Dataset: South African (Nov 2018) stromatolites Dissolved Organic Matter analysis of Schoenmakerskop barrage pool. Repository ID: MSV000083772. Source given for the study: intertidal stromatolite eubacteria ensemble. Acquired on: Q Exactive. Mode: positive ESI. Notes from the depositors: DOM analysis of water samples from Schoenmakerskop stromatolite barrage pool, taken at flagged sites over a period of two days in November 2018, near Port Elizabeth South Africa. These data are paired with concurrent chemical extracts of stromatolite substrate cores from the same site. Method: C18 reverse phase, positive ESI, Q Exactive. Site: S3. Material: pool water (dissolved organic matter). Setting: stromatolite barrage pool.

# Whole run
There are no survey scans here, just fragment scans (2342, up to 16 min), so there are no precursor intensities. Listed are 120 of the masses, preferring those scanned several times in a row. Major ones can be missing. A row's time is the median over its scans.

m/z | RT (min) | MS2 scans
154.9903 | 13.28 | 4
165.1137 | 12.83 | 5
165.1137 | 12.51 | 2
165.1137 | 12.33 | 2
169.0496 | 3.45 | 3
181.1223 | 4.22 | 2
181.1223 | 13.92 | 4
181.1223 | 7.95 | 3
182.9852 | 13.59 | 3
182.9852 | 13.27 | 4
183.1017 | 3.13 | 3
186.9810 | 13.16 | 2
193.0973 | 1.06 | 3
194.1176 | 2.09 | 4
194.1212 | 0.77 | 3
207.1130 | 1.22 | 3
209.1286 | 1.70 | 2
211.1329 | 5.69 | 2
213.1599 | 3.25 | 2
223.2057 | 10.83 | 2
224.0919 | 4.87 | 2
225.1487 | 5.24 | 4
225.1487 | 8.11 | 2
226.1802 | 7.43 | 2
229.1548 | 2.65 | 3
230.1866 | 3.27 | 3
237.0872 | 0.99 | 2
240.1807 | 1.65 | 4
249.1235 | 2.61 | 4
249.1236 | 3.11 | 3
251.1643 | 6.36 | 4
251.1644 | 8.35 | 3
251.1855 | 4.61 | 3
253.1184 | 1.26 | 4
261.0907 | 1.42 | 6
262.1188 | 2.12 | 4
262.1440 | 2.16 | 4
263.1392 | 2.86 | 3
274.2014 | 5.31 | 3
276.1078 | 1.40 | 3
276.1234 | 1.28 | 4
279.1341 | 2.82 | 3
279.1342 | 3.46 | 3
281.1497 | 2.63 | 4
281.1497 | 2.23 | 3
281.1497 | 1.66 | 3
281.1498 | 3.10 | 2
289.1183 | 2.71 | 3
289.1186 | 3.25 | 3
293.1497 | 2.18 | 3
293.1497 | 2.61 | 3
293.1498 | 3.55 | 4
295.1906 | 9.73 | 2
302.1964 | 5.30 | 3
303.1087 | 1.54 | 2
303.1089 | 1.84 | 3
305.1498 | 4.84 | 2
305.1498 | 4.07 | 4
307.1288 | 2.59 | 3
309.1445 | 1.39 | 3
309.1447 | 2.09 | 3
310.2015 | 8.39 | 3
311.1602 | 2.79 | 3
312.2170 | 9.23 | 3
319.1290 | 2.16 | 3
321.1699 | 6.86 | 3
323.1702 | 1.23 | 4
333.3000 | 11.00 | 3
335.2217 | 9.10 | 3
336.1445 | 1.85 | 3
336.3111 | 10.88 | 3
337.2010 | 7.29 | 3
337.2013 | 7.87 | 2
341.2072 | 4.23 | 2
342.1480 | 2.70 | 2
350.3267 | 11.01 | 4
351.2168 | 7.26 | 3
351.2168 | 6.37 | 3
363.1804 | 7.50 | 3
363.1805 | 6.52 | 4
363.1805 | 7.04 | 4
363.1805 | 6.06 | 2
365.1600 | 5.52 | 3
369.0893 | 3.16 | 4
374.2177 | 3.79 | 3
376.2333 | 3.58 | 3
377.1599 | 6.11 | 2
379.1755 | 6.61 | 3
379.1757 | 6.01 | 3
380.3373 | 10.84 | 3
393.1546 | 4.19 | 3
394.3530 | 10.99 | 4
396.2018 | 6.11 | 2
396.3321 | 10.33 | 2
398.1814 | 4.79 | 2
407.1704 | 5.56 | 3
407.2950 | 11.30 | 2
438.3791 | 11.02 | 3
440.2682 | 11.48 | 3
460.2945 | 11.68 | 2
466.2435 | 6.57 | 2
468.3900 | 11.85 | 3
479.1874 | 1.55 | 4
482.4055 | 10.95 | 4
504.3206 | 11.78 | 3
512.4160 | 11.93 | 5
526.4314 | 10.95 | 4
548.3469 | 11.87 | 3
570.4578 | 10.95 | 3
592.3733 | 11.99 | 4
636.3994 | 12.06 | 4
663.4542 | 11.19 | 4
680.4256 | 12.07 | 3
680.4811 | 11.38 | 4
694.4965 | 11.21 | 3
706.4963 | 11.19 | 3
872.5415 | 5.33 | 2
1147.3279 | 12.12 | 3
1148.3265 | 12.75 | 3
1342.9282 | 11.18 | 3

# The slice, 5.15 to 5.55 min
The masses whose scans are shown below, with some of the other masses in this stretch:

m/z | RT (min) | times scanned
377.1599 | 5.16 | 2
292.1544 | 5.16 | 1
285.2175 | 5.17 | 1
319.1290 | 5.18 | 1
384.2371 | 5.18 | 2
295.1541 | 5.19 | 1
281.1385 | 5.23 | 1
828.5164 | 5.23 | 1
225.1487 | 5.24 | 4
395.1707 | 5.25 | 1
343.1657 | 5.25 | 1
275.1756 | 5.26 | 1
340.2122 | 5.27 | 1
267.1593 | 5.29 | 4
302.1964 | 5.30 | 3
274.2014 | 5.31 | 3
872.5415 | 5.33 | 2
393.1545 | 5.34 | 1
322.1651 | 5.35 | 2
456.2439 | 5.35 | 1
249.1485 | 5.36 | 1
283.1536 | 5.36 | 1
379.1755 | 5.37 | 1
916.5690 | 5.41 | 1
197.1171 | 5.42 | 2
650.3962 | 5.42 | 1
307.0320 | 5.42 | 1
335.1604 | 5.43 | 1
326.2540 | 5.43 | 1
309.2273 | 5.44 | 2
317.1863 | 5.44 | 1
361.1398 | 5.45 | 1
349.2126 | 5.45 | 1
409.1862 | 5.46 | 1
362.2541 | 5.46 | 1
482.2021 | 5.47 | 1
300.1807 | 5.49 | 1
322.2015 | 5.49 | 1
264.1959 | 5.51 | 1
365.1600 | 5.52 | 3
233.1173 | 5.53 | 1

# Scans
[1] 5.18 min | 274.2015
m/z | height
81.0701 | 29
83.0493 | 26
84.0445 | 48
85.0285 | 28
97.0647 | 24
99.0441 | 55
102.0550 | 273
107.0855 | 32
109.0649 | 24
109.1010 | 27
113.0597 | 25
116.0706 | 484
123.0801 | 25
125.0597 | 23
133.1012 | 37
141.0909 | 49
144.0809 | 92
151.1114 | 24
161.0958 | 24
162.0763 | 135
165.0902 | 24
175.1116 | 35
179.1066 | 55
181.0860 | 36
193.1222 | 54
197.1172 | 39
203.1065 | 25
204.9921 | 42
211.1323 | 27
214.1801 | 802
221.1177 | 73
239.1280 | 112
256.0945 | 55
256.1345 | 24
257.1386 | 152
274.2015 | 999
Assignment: Likely formula C14H27NO4 ([M+H]+, ion C14H28NO4+). Estimated probability 0.92. Likely class: Carboxylic acids and derivatives.
Possible structures for C14H27NO4 [M+H]+ (probability):
- 36% 3-[2-carboxyethyl(octyl)amino]propanoic acid, CCCCCCCCN(CCC(=O)O)CCC(=O)O
- 18% 3-[2-carboxyethyl(2-ethylhexyl)amino]propanoic acid, CCCCC(CC)CN(CCC(=O)O)CCC(=O)O
- 46% other
Peaks:
- m/z 274.2015 C14H28NO4+ (precursor)
- m/z 214.1801 C12H24NO2+
- m/z 197.1172 C11H17O3+
- m/z 193.1222 C12H17O2+
- m/z 179.1066 C11H15O2+
- m/z 175.1116 C12H15O+
- m/z 162.0763 C6H12NO4+
- m/z 144.0809 C10H10N+
- m/z 141.0909 C8H13O2+
- m/z 116.0706 C5H10NO2+
- m/z 107.0855 C8H11+
- m/z 102.0550 C4H8NO2+
- m/z 99.0441 C5H7O2+
- m/z 84.0445 C4H6NO+

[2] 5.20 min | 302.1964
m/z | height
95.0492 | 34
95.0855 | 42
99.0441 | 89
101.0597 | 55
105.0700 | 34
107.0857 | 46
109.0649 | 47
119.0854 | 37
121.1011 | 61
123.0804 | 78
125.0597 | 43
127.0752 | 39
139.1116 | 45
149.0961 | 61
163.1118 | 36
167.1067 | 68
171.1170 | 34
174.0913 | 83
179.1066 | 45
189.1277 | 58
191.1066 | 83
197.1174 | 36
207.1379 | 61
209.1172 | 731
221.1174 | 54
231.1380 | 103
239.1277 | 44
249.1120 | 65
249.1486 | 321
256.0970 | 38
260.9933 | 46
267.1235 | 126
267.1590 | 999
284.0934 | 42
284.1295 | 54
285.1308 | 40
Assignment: Likely formula C15H24O5 ([M+NH4]+, ion C15H28NO5+). Estimated probability 0.96.
Peaks:
- m/z 267.1590 C15H23O4+
- m/z 249.1486 C15H21O3+
- m/z 239.1277 C13H19O4+
- m/z 231.1380 C15H19O2+
- m/z 221.1174 C13H17O3+
- m/z 209.1172 C12H17O3+
- m/z 207.1379 C13H19O2+
- m/z 191.1066 C12H15O2+
- m/z 189.1277 C13H17O+
- m/z 167.1067 C10H15O2+
- m/z 149.0961 C10H13O+
- m/z 139.1116 C9H15O+
- m/z 125.0597 C7H9O2+
- m/z 123.0804 C8H11O+
- m/z 109.0649 C7H9O+
- m/z 107.0857 C8H11+
- m/z 101.0597 C5H9O2+
- m/z 99.0441 C5H7O2+
- m/z 95.0855 C7H11+

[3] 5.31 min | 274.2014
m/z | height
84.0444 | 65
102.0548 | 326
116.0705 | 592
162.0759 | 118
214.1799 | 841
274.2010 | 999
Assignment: Ion formula C14H28NO4+; adduct and structure open. Estimated probability 1.00. Likely class: Carboxylic acids and derivatives.
Peaks:
- m/z 274.2010 C14H28NO4+ (precursor)
- m/z 214.1799 C12H24NO2+
- m/z 162.0759 C6H12NO4+
- m/z 116.0705 C5H10NO2+
- m/z 102.0548 C4H8NO2+
- m/z 84.0444 C4H6NO+

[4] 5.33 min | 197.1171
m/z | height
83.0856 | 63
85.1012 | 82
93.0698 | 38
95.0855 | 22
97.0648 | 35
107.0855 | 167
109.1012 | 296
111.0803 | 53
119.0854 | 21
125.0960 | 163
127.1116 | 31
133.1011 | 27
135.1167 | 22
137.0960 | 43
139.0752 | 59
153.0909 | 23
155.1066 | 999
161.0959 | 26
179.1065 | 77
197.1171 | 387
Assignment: Ion formula C11H17O3+; adduct and structure open. Estimated probability 1.00.
Peaks:
- m/z 197.1171 C11H17O3+ (precursor)
- m/z 179.1065 C11H15O2+
- m/z 155.1066 C9H15O2+
- m/z 139.0752 C8H11O2+
- m/z 137.0960 C9H13O+
- m/z 125.0960 C8H13O+
- m/z 111.0803 C7H11O+
- m/z 109.1012 C8H13+
- m/z 107.0855 C8H11+
- m/z 85.1012 C6H13+
- m/z 83.0856 C6H11+

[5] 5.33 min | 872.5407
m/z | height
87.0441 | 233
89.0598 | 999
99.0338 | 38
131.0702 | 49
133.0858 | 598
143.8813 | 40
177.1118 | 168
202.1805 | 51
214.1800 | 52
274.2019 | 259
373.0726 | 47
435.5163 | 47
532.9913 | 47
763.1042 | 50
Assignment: Ion formula C38H82NO20+; adduct and structure open. Estimated probability 0.92. Likely class: Organooxygen compounds.
Peaks:
- m/z 274.2019 C14H28NO4+
- m/z 214.1800 C12H24NO2+
- m/z 202.1805 C11H24NO2+
- m/z 177.1118 C8H17O4+
- m/z 131.0702 C6H11O3+
- m/z 89.0598 C4H9O2+
- m/z 87.0441 C4H7O2+

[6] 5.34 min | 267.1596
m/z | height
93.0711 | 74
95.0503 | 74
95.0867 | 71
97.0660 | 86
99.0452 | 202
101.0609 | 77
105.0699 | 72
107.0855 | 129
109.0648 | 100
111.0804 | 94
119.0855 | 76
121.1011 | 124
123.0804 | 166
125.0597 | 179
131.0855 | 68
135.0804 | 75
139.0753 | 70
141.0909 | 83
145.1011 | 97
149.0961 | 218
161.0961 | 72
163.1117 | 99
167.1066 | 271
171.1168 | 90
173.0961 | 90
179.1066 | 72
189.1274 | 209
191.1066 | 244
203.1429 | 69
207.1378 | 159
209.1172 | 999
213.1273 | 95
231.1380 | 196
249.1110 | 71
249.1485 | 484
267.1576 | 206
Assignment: Ion formula C15H23O4+; adduct and structure open. Estimated probability 1.00.
Peaks:
- m/z 267.1576 C15H23O4+ (precursor)
- m/z 249.1485 C15H21O3+
- m/z 231.1380 C15H19O2+
- m/z 213.1273 C15H17O+
- m/z 209.1172 C12H17O3+
- m/z 207.1378 C13H19O2+
- m/z 203.1429 C14H19O+
- m/z 191.1066 C12H15O2+
- m/z 189.1274 C13H17O+
- m/z 179.1066 C11H15O2+
- m/z 173.0961 C12H13O+
- m/z 171.1168 C13H15+
- m/z 167.1066 C10H15O2+
- m/z 163.1117 C11H15O+
- m/z 161.0961 C11H13O+
- m/z 149.0961 C10H13O+
- m/z 145.1011 C11H13+
- m/z 141.0909 C8H13O2+
- m/z 139.0753 C8H11O2+
- m/z 135.0804 C9H11O+
- m/z 131.0855 C10H11+
- m/z 125.0597 C7H9O2+
- m/z 123.0804 C8H11O+
- m/z 119.0855 C9H11+
- m/z 111.0804 C7H11O+
- m/z 109.0648 C7H9O+
- m/z 107.0855 C8H11+
- m/z 105.0699 C8H9+

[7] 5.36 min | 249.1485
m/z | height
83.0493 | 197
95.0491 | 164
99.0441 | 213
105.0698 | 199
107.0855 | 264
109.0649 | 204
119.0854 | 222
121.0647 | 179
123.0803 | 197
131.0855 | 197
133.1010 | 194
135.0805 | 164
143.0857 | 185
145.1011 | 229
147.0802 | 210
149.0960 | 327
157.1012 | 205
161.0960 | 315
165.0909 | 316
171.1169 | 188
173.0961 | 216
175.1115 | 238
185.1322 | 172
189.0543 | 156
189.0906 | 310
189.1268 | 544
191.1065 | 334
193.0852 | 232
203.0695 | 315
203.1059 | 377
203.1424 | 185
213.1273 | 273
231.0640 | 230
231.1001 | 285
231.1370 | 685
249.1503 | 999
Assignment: Losses from the precursor: H2O to 231.1370, 2 H2O to 213.1273, C2H6O to 203.1059, C2H4O2 to 189.1268. By mass alone: 171.1169 C13H15+, 165.0909 C10H13O2+, 157.1012 C12H13+, 149.0960 C10H13O+, 145.1011 C11H13+, 143.0857 C11H11+, 135.0805 C9H11O+, 131.0855 C10H11+, 123.0803 C8H11O+, 121.0647 C8H9O+, 119.0854 C9H11+, 109.0649 C7H9O+, 107.0855 C8H11+, 105.0698 C8H9+, 99.0441 C5H7O2+, 95.0491 C6H7O+, 83.0493 C5H7O+.

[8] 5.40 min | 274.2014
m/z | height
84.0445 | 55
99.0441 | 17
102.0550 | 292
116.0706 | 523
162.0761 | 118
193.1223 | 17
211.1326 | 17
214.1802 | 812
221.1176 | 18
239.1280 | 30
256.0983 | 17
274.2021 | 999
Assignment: Ion formula C14H28NO4+; adduct and structure open. Estimated probability 1.00. Likely class: Carboxylic acids and derivatives.
Peaks:
- m/z 274.2021 C14H28NO4+ (precursor)
- m/z 214.1802 C12H24NO2+
- m/z 162.0761 C6H12NO4+
- m/z 116.0706 C5H10NO2+
- m/z 102.0550 C4H8NO2+
- m/z 84.0445 C4H6NO+

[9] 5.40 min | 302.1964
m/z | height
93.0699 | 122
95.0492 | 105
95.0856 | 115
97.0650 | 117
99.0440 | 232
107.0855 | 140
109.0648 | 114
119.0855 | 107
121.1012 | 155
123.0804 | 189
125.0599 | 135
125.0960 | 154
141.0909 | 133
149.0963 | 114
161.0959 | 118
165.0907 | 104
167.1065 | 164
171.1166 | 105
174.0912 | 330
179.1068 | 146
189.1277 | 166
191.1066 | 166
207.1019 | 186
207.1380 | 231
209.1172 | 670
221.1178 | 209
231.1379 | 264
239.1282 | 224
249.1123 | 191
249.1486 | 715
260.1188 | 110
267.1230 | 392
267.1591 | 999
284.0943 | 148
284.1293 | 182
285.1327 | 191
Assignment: Likely formula C15H24O5 ([M+NH4]+, ion C15H28NO5+). Estimated probability 0.94.
Peaks:
- m/z 267.1591 C15H23O4+
- m/z 249.1486 C15H21O3+
- m/z 239.1282 C13H19O4+
- m/z 231.1379 C15H19O2+
- m/z 221.1178 C13H17O3+
- m/z 209.1172 C12H17O3+
- m/z 207.1380 C13H19O2+
- m/z 207.1019 C12H15O3+
- m/z 191.1066 C12H15O2+
- m/z 189.1277 C13H17O+
- m/z 171.1166 C13H15+
- m/z 167.1065 C10H15O2+
- m/z 165.0907 C10H13O2+
- m/z 161.0959 C11H13O+
- m/z 149.0963 C10H13O+
- m/z 141.0909 C8H13O2+
- m/z 125.0960 C8H13O+
- m/z 125.0599 C7H9O2+
- m/z 123.0804 C8H11O+
- m/z 119.0855 C9H11+
- m/z 109.0648 C7H9O+
- m/z 107.0855 C8H11+
- m/z 99.0440 C5H7O2+
- m/z 97.0650 C6H9O+
- m/z 95.0856 C7H11+
- m/z 95.0492 C6H7O+
- m/z 93.0699 C7H9+

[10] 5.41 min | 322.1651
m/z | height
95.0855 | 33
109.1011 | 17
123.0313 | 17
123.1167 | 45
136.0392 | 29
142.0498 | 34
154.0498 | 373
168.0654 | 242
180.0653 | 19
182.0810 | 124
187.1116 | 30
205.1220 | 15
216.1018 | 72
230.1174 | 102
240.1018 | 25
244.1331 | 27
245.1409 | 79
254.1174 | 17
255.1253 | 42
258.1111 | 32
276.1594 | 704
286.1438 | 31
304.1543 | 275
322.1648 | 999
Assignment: Likely formula C17H23NO5 ([M+H]+, ion C17H24NO5+). Estimated probability 0.99.
Peaks:
- m/z 322.1648 C17H24NO5+ (precursor)
- m/z 304.1543 C17H22NO4+
- m/z 286.1438 C17H20NO3+
- m/z 276.1594 C16H22NO3+
- m/z 245.1409 C15H19NO2+•
- m/z 230.1174 C14H16NO2+
- m/z 216.1018 C13H14NO2+
- m/z 187.1116 C13H15O+
- m/z 182.0810 C9H12NO3+
- m/z 168.0654 C8H10NO3+
- m/z 154.0498 C7H8NO3+
- m/z 142.0498 C6H8NO3+
- m/z 136.0392 C7H6NO2+
- m/z 123.1167 C9H15+
- m/z 95.0855 C7H11+

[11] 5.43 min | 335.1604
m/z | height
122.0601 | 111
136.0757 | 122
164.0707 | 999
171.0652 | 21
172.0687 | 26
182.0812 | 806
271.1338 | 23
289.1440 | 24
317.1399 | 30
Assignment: Ion formula C17H23N2O5+; adduct and structure open. Estimated probability 0.97.
Possible structures for C17H22N2O5 [M+H]+ (probability):
- 34% CC(=O)c1c(C)[nH]c(C(=O)N2CC3COCCC3(C(=O)O)C2)c1C
- 66% other
Peaks:
- m/z 182.0812 C9H12NO3+
- m/z 164.0707 C9H10NO2+
- m/z 136.0757 C8H10NO+
- m/z 122.0601 C7H8NO+

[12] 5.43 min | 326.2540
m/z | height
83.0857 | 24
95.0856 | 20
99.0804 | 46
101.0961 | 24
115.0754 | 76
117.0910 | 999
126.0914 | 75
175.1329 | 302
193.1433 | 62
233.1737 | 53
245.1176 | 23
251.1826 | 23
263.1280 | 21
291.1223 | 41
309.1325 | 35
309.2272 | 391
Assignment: Tentatively PPG (5), CC(O)COC(C)COC(C)COC(C)COC(C)CO or a related isomer (C15H32O6, [M+NH4]+). Estimated probability 0.55. Likely class: Organooxygen compounds.
Possible structures for C15H32O6 [M+NH4]+ (probability):
- 33% PPG (5), CC(O)COC(C)COC(C)COC(C)COC(C)CO
- 22% OCCCOCCCOCCCOCCCOCCCO
- 6% CC(O)COCC(C)OCC(C)OCC(C)OCC(C)O (in silico)
- 4% CC(O)COC(C)COCC(C)OCC(C)OCC(C)O
- 3% CC(O)COCC(C)OC(C)COCC(C)OC(C)CO
- 32% other
Peaks:
- m/z 309.2272 C15H33O6+
- m/z 193.1433 C9H21O4+
- m/z 175.1329 C9H19O3+
- m/z 117.0910 C6H13O2+
- m/z 115.0754 C6H11O2+
- m/z 99.0804 C6H11O+

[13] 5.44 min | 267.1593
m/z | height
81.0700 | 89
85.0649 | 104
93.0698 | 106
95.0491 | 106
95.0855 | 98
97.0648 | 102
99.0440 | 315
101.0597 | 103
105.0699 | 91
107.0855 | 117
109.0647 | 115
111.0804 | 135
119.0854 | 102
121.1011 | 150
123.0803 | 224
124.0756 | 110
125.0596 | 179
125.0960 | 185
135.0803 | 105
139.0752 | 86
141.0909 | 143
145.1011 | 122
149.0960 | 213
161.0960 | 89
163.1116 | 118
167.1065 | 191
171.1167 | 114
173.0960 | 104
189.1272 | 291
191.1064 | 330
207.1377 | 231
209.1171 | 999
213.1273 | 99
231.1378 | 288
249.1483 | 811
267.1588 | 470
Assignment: Ion formula C15H23O4+; adduct and structure open. Estimated probability 1.00.
Peaks:
- m/z 267.1588 C15H23O4+ (precursor)
- m/z 249.1483 C15H21O3+
- m/z 231.1378 C15H19O2+
- m/z 213.1273 C15H17O+
- m/z 209.1171 C12H17O3+
- m/z 207.1377 C13H19O2+
- m/z 191.1064 C12H15O2+
- m/z 189.1272 C13H17O+
- m/z 173.0960 C12H13O+
- m/z 171.1167 C13H15+
- m/z 167.1065 C10H15O2+
- m/z 163.1116 C11H15O+
- m/z 161.0960 C11H13O+
- m/z 149.0960 C10H13O+
- m/z 145.1011 C11H13+
- m/z 141.0909 C8H13O2+
- m/z 139.0752 C8H11O2+
- m/z 135.0803 C9H11O+
- m/z 125.0960 C8H13O+
- m/z 125.0596 C7H9O2+
- m/z 123.0803 C8H11O+
- m/z 119.0854 C9H11+
- m/z 111.0804 C7H11O+
- m/z 109.0647 C7H9O+
- m/z 107.0855 C8H11+
- m/z 105.0699 C8H9+
- m/z 101.0597 C5H9O2+
- m/z 99.0440 C5H7O2+
- m/z 97.0648 C6H9O+
- m/z 95.0855 C7H11+
- m/z 95.0491 C6H7O+
- m/z 93.0698 C7H9+
- m/z 85.0649 C5H9O+
- m/z 81.0700 C6H9+

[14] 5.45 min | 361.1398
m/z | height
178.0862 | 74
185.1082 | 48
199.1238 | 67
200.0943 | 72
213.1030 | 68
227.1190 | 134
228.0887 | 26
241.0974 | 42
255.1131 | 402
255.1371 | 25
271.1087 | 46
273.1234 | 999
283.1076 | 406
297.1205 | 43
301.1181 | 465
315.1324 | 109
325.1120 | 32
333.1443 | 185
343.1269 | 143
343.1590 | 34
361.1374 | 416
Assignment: Likely formula C18H20N2O6 ([M+H]+, ion C18H21N2O6+). Estimated probability 0.96.
Possible structures for C18H20N2O6 [M+H]+ (probability):
- 9% CC1=C(CCC(=O)O)C(=Cc2[nH]c(C=O)c(C)c2CCC(=O)O)NC1=O (in silico)
- 3% Cc1c(-c2[nH]c(C=O)c(CCC(=O)O)c2C)[nH]c(C=O)c1CCC(=O)O (in silico)
- 3% Cc1c(C=O)[nH]c(-c2[nH]c(C=O)c(C)c2CCC(=O)O)c1CCC(=O)O (in silico)
- 85% other
Peaks:
- m/z 361.1374 C18H21N2O6+ (precursor)
- m/z 333.1443 C17H21N2O5+
- m/z 301.1181 C16H17N2O4+
- m/z 283.1076 C16H15N2O3+
- m/z 273.1234 C15H17N2O3+
- m/z 255.1131 C15H15N2O2+
- m/z 241.0974 C14H13N2O2+
- m/z 213.1030 C13H13N2O+
- m/z 199.1238 C13H15N2+
- m/z 185.1082 C12H13N2+
- m/z 178.0862 C10H12NO2+

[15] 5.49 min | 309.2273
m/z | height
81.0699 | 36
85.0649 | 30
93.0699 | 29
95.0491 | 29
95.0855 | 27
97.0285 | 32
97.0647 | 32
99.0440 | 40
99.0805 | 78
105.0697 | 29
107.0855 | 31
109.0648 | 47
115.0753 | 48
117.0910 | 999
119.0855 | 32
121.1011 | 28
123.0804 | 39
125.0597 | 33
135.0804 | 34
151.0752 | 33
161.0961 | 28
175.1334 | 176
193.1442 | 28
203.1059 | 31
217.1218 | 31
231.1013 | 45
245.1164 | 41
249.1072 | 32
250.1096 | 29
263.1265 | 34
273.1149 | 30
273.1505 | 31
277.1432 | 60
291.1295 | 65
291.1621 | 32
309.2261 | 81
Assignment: Comes out with scan 12, and the two masses fit one molecule, C15H32O6, as [M+NH4]+ there and [M+H]+ here. The ion is then C15H33O6+.
Peaks:
- m/z 309.2261 C15H33O6+ (precursor)
- m/z 175.1334 C9H19O3+
- m/z 117.0910 C6H13O2+
- m/z 115.0753 C6H11O2+
- m/z 109.0648 C7H9O+
- m/z 99.0805 C6H11O+
- m/z 99.0440 C5H7O2+

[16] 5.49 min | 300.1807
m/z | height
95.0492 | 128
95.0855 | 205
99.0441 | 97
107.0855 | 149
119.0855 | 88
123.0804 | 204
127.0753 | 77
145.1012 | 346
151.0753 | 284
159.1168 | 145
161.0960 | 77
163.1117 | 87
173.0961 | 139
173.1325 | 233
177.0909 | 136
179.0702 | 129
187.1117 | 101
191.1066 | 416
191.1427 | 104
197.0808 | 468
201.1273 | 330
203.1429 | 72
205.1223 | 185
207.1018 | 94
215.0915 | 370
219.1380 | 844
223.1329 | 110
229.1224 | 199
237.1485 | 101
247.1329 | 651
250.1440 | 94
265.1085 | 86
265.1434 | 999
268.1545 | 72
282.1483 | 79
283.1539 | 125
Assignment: Ion formula C15H26NO5+; adduct and structure open. Estimated probability 1.00.
Peaks:
- m/z 283.1539 C15H23O5+
- m/z 268.1545 C14H22NO4+
- m/z 265.1434 C15H21O4+
- m/z 250.1440 C14H20NO3+
- m/z 247.1329 C15H19O3+
- m/z 237.1485 C14H21O3+
- m/z 229.1224 C15H17O2+
- m/z 223.1329 C13H19O3+
- m/z 219.1380 C14H19O2+
- m/z 215.0915 C10H15O5+
- m/z 207.1018 C12H15O3+
- m/z 205.1223 C13H17O2+
- m/z 203.1429 C14H19O+
- m/z 201.1273 C14H17O+
- m/z 197.0808 C10H13O4+
- m/z 191.1427 C13H19O+
- m/z 191.1066 C12H15O2+
- m/z 187.1117 C13H15O+
- m/z 173.1325 C13H17+
- m/z 173.0961 C12H13O+
- m/z 163.1117 C11H15O+
- m/z 161.0960 C11H13O+
- m/z 159.1168 C12H15+
- m/z 151.0753 C9H11O2+
- m/z 145.1012 C11H13+
- m/z 127.0753 C7H11O2+
- m/z 123.0804 C8H11O+
- m/z 119.0855 C9H11+
- m/z 107.0855 C8H11+
- m/z 99.0441 C5H7O2+
- m/z 95.0855 C7H11+
- m/z 95.0492 C6H7O+

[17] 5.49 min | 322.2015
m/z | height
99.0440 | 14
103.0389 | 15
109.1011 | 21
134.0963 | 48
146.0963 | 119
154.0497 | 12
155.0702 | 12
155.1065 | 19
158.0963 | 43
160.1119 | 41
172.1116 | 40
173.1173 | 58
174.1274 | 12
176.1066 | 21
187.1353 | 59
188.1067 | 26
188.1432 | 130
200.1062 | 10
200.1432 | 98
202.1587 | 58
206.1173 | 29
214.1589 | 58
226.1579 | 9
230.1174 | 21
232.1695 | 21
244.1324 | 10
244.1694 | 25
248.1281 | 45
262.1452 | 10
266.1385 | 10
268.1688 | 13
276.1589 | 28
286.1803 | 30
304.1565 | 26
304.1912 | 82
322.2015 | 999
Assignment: Ion formula C18H28NO4+; adduct and structure open. Estimated probability 0.99.
Peaks:
- m/z 322.2015 C18H28NO4+ (precursor)
- m/z 304.1912 C18H26NO3+
- m/z 286.1803 C18H24NO2+
- m/z 276.1589 C16H22NO3+
- m/z 268.1688 C18H22NO+
- m/z 266.1385 C14H20NO4+
- m/z 248.1281 C14H18NO3+
- m/z 244.1694 C16H22NO+
- m/z 244.1324 C15H18NO2+
- m/z 232.1695 C15H22NO+
- m/z 214.1589 C15H20N+
- m/z 206.1173 C12H16NO2+
- m/z 202.1587 C14H20N+
- m/z 200.1432 C14H18N+
- m/z 188.1432 C13H18N+
- m/z 188.1067 C12H14NO+
- m/z 187.1353 C13H17N+•
- m/z 176.1066 C11H14NO+
- m/z 174.1274 C12H16N+
- m/z 173.1173 C9H17O3+
- m/z 172.1116 C12H14N+
- m/z 160.1119 C11H14N+
- m/z 158.0963 C11H12N+
- m/z 155.1065 C9H15O2+
- m/z 155.0702 C8H11O3+
- m/z 154.0497 C7H8NO3+
- m/z 146.0963 C10H12N+
- m/z 134.0963 C9H12N+
- m/z 109.1011 C8H13+
- m/z 103.0389 C4H7O3+
- m/z 99.0440 C5H7O2+

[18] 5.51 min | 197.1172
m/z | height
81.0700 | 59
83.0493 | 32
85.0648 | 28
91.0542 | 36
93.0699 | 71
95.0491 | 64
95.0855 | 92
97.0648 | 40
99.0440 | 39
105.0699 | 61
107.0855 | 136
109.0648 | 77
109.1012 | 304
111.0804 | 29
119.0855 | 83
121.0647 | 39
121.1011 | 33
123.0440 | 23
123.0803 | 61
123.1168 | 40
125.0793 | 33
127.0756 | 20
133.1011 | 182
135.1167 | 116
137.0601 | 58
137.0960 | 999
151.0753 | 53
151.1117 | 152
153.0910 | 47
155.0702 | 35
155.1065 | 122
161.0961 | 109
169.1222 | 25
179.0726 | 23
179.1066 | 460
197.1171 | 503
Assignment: Likely formula C11H16O3 ([M+H]+, ion C11H17O3+). Estimated probability 0.76.
Possible structures for C11H16O3 [M+H]+ (probability):
- 29% Loliolide, CC1(C)CC(O)CC2(C)OC(=O)C=C12
- 71% other
Peaks:
- m/z 197.1171 C11H17O3+ (precursor)
- m/z 179.1066 C11H15O2+
- m/z 161.0961 C11H13O+
- m/z 155.1065 C9H15O2+
- m/z 153.0910 C9H13O2+
- m/z 151.1117 C10H15O+
- m/z 151.0753 C9H11O2+
- m/z 137.0960 C9H13O+
- m/z 137.0601 C8H9O2+
- m/z 135.1167 C10H15+
- m/z 123.0803 C8H11O+
- m/z 119.0855 C9H11+
- m/z 109.1012 C8H13+
- m/z 109.0648 C7H9O+
- m/z 107.0855 C8H11+
- m/z 105.0699 C8H9+
- m/z 97.0648 C6H9O+
- m/z 95.0855 C7H11+
- m/z 95.0491 C6H7O+
- m/z 93.0699 C7H9+
- m/z 81.0700 C6H9+

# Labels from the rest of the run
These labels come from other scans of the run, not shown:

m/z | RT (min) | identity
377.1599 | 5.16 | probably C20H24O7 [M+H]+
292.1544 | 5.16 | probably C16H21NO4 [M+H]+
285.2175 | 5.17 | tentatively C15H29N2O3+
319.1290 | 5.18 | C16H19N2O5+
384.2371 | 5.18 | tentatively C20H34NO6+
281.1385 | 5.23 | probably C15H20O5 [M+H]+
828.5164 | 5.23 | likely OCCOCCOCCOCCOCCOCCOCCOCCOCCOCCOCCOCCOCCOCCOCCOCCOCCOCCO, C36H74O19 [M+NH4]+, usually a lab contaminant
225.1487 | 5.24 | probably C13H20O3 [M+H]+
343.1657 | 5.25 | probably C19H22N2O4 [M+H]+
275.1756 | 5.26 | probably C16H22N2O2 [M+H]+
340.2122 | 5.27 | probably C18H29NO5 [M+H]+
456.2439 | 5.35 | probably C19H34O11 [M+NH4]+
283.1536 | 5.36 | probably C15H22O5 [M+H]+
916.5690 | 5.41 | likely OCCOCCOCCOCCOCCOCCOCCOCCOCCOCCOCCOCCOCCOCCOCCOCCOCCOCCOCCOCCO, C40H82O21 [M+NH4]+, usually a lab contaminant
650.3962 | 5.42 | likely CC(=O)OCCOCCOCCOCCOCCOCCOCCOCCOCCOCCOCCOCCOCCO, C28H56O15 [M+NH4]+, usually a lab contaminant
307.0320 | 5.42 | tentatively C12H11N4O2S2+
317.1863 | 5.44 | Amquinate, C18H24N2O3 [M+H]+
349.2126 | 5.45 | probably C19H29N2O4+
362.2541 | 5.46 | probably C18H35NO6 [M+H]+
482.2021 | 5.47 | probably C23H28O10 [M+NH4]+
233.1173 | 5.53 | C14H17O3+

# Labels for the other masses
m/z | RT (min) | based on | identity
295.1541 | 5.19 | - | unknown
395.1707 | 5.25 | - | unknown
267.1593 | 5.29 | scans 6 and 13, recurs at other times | C15H23O4+ (perhaps background, or a peak's tail)
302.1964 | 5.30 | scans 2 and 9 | probably C15H24O5 [M+NH4]+
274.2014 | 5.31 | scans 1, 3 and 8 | probably C14H27NO4 [M+H]+
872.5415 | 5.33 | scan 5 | C38H82NO20+, in a PEG-type series, so probably a contaminant
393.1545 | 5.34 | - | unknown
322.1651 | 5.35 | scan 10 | probably C17H23NO5 [M+H]+
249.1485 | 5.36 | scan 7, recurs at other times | unknown (perhaps background, or a peak's tail)
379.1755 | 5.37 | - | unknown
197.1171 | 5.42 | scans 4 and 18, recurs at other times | probably C11H16O3 [M+H]+ (perhaps background, or a peak's tail)
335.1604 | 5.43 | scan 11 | C17H23N2O5+
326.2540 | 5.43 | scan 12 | tentatively PPG (5) or an isomer, C15H32O6 [M+NH4]+, usually a lab contaminant
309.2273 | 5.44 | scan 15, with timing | probably [M+H]+ of the molecule that gives 326.2540 (tentatively PPG (5) or an isomer), usually a lab contaminant
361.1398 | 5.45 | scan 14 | probably C18H20N2O6 [M+H]+
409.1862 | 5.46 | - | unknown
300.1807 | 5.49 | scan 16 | C15H26NO5+
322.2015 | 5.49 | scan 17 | C18H28NO4+
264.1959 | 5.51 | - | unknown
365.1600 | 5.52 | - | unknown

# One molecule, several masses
- At 5.43 min, 2 masses probably come from one molecule, tentatively PPG (5) or an isomer (C15H32O6), usually a lab contaminant: 326.2540 [M+NH4]+ and 309.2273 [M+H]+.